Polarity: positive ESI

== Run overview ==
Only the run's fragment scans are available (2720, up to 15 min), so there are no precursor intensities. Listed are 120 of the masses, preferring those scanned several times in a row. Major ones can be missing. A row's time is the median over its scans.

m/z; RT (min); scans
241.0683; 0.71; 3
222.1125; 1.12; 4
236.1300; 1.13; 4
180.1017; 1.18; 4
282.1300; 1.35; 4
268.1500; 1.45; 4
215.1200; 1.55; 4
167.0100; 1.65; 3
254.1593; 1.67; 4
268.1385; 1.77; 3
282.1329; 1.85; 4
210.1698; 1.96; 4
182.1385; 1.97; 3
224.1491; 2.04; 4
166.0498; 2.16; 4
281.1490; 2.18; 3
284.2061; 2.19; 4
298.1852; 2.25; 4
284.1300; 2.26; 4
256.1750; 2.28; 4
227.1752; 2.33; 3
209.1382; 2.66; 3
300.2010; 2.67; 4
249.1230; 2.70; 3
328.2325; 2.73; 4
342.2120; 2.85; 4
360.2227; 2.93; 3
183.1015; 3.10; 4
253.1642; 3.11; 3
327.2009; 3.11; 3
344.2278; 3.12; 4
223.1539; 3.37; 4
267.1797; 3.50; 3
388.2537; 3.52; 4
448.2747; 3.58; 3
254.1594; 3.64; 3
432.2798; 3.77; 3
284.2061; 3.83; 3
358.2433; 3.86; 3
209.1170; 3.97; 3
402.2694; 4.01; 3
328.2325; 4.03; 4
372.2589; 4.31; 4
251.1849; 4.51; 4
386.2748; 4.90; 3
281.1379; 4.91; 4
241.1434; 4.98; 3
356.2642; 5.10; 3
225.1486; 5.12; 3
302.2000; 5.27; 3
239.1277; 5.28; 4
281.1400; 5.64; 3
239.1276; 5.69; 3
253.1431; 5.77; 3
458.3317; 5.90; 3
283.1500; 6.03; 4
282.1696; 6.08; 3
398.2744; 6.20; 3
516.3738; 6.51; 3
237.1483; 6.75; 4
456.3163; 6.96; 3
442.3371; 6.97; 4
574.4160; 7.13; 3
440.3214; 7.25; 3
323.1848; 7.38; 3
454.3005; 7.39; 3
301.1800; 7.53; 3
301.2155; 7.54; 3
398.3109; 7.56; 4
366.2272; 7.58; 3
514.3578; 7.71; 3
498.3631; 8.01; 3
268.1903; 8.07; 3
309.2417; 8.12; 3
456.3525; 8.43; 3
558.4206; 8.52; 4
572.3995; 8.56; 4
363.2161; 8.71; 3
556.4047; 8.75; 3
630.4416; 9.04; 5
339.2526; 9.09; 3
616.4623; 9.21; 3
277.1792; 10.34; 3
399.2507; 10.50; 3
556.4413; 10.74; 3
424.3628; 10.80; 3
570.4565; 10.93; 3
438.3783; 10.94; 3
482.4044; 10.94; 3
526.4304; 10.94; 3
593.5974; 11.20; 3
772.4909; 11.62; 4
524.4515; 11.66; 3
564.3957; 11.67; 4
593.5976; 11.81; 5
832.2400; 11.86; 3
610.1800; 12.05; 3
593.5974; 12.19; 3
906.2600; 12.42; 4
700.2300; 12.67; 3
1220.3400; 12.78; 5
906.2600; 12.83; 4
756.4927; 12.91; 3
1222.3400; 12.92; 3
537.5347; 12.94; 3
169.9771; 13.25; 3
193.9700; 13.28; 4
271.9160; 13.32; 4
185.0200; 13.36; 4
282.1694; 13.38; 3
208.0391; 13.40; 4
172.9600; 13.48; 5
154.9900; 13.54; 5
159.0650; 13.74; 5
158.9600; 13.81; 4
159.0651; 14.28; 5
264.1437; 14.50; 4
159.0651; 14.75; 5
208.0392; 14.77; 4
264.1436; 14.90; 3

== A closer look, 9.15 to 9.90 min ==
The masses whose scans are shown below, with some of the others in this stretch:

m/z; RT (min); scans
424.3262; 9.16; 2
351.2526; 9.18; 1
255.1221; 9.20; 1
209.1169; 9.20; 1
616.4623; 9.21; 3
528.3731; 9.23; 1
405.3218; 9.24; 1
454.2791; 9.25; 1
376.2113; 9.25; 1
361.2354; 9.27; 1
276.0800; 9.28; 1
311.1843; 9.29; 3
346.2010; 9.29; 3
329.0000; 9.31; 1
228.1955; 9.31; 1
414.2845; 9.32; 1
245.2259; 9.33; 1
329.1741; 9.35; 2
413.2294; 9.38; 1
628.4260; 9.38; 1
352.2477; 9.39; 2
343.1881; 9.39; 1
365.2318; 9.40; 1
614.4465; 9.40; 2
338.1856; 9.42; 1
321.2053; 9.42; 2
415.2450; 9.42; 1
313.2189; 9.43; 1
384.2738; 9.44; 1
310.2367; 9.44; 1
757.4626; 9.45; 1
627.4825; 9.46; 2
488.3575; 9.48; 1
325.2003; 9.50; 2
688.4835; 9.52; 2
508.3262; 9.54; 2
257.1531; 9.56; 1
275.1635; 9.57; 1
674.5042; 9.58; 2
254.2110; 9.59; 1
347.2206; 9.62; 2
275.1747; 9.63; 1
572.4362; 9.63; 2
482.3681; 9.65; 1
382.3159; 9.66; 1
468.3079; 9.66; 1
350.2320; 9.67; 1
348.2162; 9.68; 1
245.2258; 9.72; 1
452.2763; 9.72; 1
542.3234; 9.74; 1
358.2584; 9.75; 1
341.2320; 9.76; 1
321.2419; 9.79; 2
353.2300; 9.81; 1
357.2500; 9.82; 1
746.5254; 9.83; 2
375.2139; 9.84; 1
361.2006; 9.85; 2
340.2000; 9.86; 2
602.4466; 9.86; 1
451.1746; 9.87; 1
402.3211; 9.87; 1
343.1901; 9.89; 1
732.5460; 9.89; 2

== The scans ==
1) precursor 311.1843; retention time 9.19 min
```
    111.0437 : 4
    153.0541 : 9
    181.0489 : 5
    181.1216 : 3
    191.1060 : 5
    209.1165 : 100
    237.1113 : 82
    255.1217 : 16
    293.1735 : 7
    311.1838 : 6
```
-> Neutral losses: C4H8 to 255.1217. Ion C17H27O5+, likely [M+H]+ of C17H26O5; structure open.

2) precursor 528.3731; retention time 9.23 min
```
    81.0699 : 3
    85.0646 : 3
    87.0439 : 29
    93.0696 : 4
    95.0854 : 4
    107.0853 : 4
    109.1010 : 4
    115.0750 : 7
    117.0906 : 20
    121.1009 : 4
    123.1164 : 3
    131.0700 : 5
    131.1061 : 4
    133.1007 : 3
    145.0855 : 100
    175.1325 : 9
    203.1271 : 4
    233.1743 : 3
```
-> Ion C25H54NO10+, likely [M+NH4]+ of C25H50O10; structure open.

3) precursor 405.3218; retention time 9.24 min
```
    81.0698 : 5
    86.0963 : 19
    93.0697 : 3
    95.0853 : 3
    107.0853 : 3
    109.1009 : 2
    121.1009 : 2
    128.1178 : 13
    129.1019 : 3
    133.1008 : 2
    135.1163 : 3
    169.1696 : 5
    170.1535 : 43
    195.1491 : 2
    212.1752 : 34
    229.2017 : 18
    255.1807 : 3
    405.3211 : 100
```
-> Ion C23H41N4O2+, likely [M+H]+ of C23H40N4O2; structure open.

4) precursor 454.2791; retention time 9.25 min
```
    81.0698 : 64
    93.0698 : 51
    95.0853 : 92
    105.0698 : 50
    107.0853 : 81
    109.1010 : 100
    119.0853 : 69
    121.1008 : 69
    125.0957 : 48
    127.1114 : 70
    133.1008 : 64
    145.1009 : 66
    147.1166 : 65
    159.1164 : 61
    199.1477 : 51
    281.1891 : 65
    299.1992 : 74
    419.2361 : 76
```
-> Ion C24H40NO7+, likely [M+NH4]+ of C24H36O7; structure open.

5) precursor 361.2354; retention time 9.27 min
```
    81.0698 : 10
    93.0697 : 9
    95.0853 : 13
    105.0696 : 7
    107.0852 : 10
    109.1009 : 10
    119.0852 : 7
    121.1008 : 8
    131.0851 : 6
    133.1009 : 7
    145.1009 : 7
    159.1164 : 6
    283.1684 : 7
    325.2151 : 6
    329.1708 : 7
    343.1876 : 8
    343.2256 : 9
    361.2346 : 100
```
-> Precursor ion composition C22H33O4+; no structure assigned.

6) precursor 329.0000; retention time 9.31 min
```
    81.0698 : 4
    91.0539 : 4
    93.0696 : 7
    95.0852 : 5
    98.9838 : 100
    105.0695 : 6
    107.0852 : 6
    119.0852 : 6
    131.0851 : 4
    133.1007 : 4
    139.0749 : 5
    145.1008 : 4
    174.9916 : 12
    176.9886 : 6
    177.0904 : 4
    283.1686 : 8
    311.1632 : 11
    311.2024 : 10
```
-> Fragments with one fitting formula: 119.0852 C9H11+, 107.0852 C8H11+, 105.0695 C8H9+, 95.0852 C7H11+, 93.0696 C7H9+.

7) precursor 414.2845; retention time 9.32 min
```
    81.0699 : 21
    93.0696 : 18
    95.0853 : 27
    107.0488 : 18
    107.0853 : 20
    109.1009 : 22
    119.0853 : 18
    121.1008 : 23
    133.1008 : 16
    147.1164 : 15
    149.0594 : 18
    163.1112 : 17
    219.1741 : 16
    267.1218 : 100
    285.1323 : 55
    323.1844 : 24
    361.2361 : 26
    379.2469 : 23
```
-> Neutral losses: H2O + NH3 to 379.2469. Ion C22H40NO6+, likely [M+NH4]+ of C22H36O6; structure open.

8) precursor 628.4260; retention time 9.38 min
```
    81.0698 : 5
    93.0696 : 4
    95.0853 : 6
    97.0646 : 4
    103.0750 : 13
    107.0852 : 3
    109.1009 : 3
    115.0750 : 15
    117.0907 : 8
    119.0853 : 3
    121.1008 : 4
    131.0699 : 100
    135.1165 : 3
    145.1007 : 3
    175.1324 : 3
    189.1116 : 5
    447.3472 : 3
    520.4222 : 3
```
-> Ion C30H62NO12+, likely [M+NH4]+ of C30H58O12; structure open.

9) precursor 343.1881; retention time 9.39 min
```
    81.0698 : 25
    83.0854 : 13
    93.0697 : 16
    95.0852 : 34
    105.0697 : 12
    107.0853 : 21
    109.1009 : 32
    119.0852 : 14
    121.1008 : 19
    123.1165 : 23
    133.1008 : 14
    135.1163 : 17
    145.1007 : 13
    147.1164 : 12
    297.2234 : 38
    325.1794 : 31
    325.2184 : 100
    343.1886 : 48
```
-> The ion is C19H28NaO4+. This ion alone may not settle the call.

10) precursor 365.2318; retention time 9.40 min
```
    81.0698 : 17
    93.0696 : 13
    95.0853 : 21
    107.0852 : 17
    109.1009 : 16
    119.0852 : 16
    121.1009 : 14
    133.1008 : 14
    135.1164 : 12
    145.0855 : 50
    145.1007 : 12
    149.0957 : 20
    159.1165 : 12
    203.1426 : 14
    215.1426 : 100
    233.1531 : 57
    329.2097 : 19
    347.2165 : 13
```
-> Neutral losses: 2 H2O to 329.2097. Ion C21H33O5+, likely [M+H]+ of C21H32O5; structure open.

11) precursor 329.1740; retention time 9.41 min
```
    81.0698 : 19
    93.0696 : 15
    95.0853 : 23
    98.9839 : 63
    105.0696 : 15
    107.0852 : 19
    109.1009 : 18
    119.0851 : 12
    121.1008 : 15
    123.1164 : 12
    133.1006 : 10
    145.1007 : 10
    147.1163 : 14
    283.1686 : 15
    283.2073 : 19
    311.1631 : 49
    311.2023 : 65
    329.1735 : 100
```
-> Neutral losses: H2O to 311.1631, CH2O2 to 283.1686. The ion is C20H25O4+. Possibly formed in the source.

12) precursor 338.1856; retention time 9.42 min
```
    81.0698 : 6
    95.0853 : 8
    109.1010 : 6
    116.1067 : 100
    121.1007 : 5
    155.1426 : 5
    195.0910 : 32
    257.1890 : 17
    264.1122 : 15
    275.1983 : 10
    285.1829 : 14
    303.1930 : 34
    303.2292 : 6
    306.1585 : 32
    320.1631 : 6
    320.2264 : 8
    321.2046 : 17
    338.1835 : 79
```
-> Neutral losses: CH4O to 306.1585. Fragments with one fitting formula: 116.1067 C6H14NO+, 109.1010 C8H13+, 95.0853 C7H11+, 81.0698 C6H9+.

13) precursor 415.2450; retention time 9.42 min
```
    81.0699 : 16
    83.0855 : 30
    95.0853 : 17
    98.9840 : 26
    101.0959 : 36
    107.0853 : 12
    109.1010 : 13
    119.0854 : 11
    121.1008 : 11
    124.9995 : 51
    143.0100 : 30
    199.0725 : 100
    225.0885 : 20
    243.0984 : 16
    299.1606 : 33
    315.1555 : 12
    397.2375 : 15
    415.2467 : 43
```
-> [M+H]+ of C18H39O8P; probably bis(2-butoxyethyl) 2-(3-hydroxybutoxy)ethyl phosphate, CCCCOCCOP(=O)(OCCOCCCC)OCCOCCC(C)O or a near isomer. Likely class: Organic phosphoric acids and derivatives.

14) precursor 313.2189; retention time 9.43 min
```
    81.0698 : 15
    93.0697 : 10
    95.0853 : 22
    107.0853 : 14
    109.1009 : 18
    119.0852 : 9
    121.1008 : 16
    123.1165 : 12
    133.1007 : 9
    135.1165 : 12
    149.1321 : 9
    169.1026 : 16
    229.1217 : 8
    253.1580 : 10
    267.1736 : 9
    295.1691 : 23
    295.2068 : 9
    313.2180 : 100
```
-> Fragments with one fitting formula: 135.1165 C10H15+, 109.1009 C8H13+, 107.0853 C8H11+, 95.0853 C7H11+, 81.0698 C6H9+.

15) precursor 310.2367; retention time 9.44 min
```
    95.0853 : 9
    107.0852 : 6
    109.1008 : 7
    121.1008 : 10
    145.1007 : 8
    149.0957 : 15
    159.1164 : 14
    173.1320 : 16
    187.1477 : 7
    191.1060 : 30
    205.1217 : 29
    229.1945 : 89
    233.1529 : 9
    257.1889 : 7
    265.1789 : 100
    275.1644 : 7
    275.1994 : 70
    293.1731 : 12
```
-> Ion C18H32NO3+, likely [M+NH4]+ of C18H28O3; structure open.

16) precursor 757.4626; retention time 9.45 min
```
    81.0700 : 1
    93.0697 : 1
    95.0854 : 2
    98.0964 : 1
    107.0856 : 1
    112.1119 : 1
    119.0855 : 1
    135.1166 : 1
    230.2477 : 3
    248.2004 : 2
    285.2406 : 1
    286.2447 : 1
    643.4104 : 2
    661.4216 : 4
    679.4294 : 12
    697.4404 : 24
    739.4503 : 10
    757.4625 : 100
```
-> Neutral losses: H2O to 739.4503, C2H4O2 to 697.4404. Ion C42H65N2O10+, likely [M+H]+ of C42H64N2O10; structure open.
Ranked candidates for C42H64N2O10 [M+H]+: 5% CNCCNCC1(O)C2OC(=O)C=C2C2C(CC3(O)C2(C)CCC2C3(O)CC3CC(C(C)C4CCCC4)CCC4C(O)CCC2(C=O)C34OC(C)=O)C1O (in silico) | 3% CNCCNCC1(O)C2OC(=O)C=C2C2C(CC3(OC(C)=O)C2(C)CCC2C3(O)CC3CC(C(C)C4CCCC4)CCC4C(O)CCC2(C=O)C34O)C1O (in silico) | 3% CNCCNCC1(O)C2OC(=O)C=C2C2C(CC3(O)C2(C)CCC2C3(O)CC3CC(C(C)C4CCCC4)CCC4C(OC(C)=O)CCC2(C=O)C34O)C1O (in silico) | 89% something else

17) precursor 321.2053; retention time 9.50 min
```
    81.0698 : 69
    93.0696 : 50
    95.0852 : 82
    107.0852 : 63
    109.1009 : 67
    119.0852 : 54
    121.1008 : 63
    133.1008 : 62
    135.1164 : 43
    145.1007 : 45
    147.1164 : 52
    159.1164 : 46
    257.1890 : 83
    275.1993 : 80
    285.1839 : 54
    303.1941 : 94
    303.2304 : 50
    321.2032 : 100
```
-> Level 3: related to the [M+H-2H2O]+ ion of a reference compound, CC1CCC2(CO)C(C(=O)O)=CCCC2C1(C)CCC(CO)CCO, with +O -CH2 (+1.9793 Da). That gives C19H29O4+. The formula is firmer than the structure.

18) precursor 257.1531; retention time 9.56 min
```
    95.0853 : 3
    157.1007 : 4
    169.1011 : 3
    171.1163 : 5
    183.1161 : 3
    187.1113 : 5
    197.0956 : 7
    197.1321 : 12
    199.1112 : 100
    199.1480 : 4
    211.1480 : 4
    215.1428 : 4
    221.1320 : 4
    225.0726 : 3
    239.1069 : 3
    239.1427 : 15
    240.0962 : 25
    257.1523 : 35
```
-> The ion is C17H21O2+.

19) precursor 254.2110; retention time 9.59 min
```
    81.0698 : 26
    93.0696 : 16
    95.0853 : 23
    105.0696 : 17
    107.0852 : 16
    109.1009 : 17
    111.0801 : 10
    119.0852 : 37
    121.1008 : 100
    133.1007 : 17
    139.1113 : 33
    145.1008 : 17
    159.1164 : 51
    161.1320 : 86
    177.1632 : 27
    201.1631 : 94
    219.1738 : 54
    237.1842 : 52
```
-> The ion is C15H28NO2+.

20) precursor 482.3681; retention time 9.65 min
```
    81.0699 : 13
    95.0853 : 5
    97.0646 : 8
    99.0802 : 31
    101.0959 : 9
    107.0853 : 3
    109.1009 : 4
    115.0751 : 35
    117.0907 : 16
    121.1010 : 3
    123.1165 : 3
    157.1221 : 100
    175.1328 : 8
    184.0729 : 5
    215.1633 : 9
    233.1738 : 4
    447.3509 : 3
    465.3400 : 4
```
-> Ion C24H52NO8+, likely [M+NH4]+ of C24H48O8; structure open.

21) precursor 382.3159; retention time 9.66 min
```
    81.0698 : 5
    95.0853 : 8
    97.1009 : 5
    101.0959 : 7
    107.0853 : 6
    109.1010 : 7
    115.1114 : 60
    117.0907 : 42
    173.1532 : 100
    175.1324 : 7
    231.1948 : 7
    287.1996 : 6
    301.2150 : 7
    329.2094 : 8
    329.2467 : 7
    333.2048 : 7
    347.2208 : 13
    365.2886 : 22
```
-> Ion C19H44NO6+, likely [M+NH4]+ of C19H40O6; structure open. Likely class: Organooxygen compounds.

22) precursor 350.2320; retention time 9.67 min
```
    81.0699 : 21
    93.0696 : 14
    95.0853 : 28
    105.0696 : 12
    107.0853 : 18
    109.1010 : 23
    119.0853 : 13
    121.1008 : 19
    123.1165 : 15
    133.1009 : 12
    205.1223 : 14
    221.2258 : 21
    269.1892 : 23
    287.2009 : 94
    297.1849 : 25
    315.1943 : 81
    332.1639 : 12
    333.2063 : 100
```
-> Ion C20H32NO4+, likely [M+NH4]+ of C20H28O4; structure open.

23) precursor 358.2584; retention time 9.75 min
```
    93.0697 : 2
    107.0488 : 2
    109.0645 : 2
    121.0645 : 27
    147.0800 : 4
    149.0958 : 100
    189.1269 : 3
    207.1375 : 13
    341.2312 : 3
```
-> Formula only (level 4): ion C19H36NO5+; adduct uncertain.

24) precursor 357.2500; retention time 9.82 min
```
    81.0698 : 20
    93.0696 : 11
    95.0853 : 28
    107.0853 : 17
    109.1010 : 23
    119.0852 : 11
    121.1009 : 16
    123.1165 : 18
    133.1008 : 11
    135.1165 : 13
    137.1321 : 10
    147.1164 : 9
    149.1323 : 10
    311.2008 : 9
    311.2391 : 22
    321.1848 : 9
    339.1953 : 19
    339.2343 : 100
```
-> Fragments with one fitting formula: 123.1165 C9H15+, 109.1010 C8H13+, 107.0853 C8H11+, 95.0853 C7H11+, 81.0698 C6H9+.

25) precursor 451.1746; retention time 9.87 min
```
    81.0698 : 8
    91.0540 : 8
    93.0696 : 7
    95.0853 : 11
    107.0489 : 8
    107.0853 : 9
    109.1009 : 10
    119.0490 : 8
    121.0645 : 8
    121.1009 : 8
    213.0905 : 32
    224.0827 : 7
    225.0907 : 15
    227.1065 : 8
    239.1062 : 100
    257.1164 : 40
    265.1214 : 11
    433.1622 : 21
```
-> Formula only (level 4): ion C26H27O7+; adduct uncertain.

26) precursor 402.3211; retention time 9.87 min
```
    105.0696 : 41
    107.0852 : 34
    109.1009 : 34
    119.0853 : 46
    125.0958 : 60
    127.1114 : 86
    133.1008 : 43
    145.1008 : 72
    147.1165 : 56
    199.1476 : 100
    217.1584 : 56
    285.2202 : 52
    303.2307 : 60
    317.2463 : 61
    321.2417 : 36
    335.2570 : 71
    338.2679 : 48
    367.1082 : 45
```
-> Ion formula probably C22H44NO5+. This ion alone may not settle the call.

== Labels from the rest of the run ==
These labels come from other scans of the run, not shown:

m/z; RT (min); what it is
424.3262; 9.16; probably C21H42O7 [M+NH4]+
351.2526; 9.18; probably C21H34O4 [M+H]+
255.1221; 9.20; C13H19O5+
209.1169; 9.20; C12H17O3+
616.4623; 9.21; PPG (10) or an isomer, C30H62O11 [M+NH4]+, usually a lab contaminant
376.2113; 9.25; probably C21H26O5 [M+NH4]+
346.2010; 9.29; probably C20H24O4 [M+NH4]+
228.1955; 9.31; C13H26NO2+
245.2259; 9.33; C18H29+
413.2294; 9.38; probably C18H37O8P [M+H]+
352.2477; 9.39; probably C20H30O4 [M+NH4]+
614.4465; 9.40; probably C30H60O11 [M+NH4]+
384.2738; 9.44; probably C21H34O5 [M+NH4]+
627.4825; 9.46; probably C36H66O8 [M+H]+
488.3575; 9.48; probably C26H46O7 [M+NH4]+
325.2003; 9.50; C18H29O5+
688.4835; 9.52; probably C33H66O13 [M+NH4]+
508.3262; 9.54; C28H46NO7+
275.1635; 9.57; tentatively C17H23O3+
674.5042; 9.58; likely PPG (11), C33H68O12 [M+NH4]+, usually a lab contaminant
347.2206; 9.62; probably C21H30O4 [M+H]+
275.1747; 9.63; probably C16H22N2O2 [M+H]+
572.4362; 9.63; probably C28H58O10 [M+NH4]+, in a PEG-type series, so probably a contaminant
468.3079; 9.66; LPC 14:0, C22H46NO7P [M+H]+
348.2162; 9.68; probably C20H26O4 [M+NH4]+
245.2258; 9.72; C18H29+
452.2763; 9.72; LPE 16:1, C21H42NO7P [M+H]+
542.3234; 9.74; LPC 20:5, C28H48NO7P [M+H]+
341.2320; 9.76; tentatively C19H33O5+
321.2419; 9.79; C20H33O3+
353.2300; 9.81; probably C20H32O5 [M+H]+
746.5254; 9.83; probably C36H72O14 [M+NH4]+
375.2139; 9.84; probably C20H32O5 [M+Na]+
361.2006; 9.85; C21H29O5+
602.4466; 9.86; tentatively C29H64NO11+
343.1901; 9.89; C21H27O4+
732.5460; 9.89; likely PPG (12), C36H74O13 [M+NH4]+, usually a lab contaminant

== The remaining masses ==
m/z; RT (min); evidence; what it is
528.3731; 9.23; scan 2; probably C25H50O10 [M+NH4]+
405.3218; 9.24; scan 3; probably C23H40N4O2 [M+H]+
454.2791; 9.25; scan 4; probably C24H36O7 [M+NH4]+
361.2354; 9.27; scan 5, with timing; probably [M+H-2H2O]+ of the molecule that gives 414.2845 (C22H36O6)
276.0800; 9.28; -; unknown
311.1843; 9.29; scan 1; probably C17H26O5 [M+H]+
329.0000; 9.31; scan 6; unknown
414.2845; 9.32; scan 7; probably C22H36O6 [M+NH4]+
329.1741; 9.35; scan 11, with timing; probably [M+H]+ of the molecule that gives 346.2010 (C20H24O4)
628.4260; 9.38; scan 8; probably C30H58O12 [M+NH4]+
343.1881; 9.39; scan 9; probably C19H28NaO4+
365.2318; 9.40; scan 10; probably C21H32O5 [M+H]+
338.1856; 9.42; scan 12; unknown
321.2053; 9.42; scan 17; C19H29O4+
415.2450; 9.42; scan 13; likely bis(2-butoxyethyl) 2-(3-hydroxybutoxy)ethyl phosphate or an isomer, C18H39O8P [M+H]+, usually a lab contaminant
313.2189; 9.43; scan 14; unknown
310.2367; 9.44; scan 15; probably C18H28O3 [M+NH4]+
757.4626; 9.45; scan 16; probably C42H64N2O10 [M+H]+
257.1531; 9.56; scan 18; C17H21O2+
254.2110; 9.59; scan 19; C15H28NO2+
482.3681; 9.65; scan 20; probably C24H48O8 [M+NH4]+
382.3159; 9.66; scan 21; probably C19H40O6 [M+NH4]+
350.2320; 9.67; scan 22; probably C20H28O4 [M+NH4]+
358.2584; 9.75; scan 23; C19H36NO5+
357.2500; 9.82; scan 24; unknown
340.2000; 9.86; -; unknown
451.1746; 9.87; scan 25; C26H27O7+
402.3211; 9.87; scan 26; tentatively C22H44NO5+

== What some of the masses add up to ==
- At 9.29 min, 2 masses probably come from one molecule, C20H24O4: 346.2010 [M+NH4]+ and 329.1741 [M+H]+.
- At 9.32 min, 2 masses probably come from one molecule, C22H36O6: 414.2845 [M+NH4]+ and 361.2354 [M+H-2H2O]+.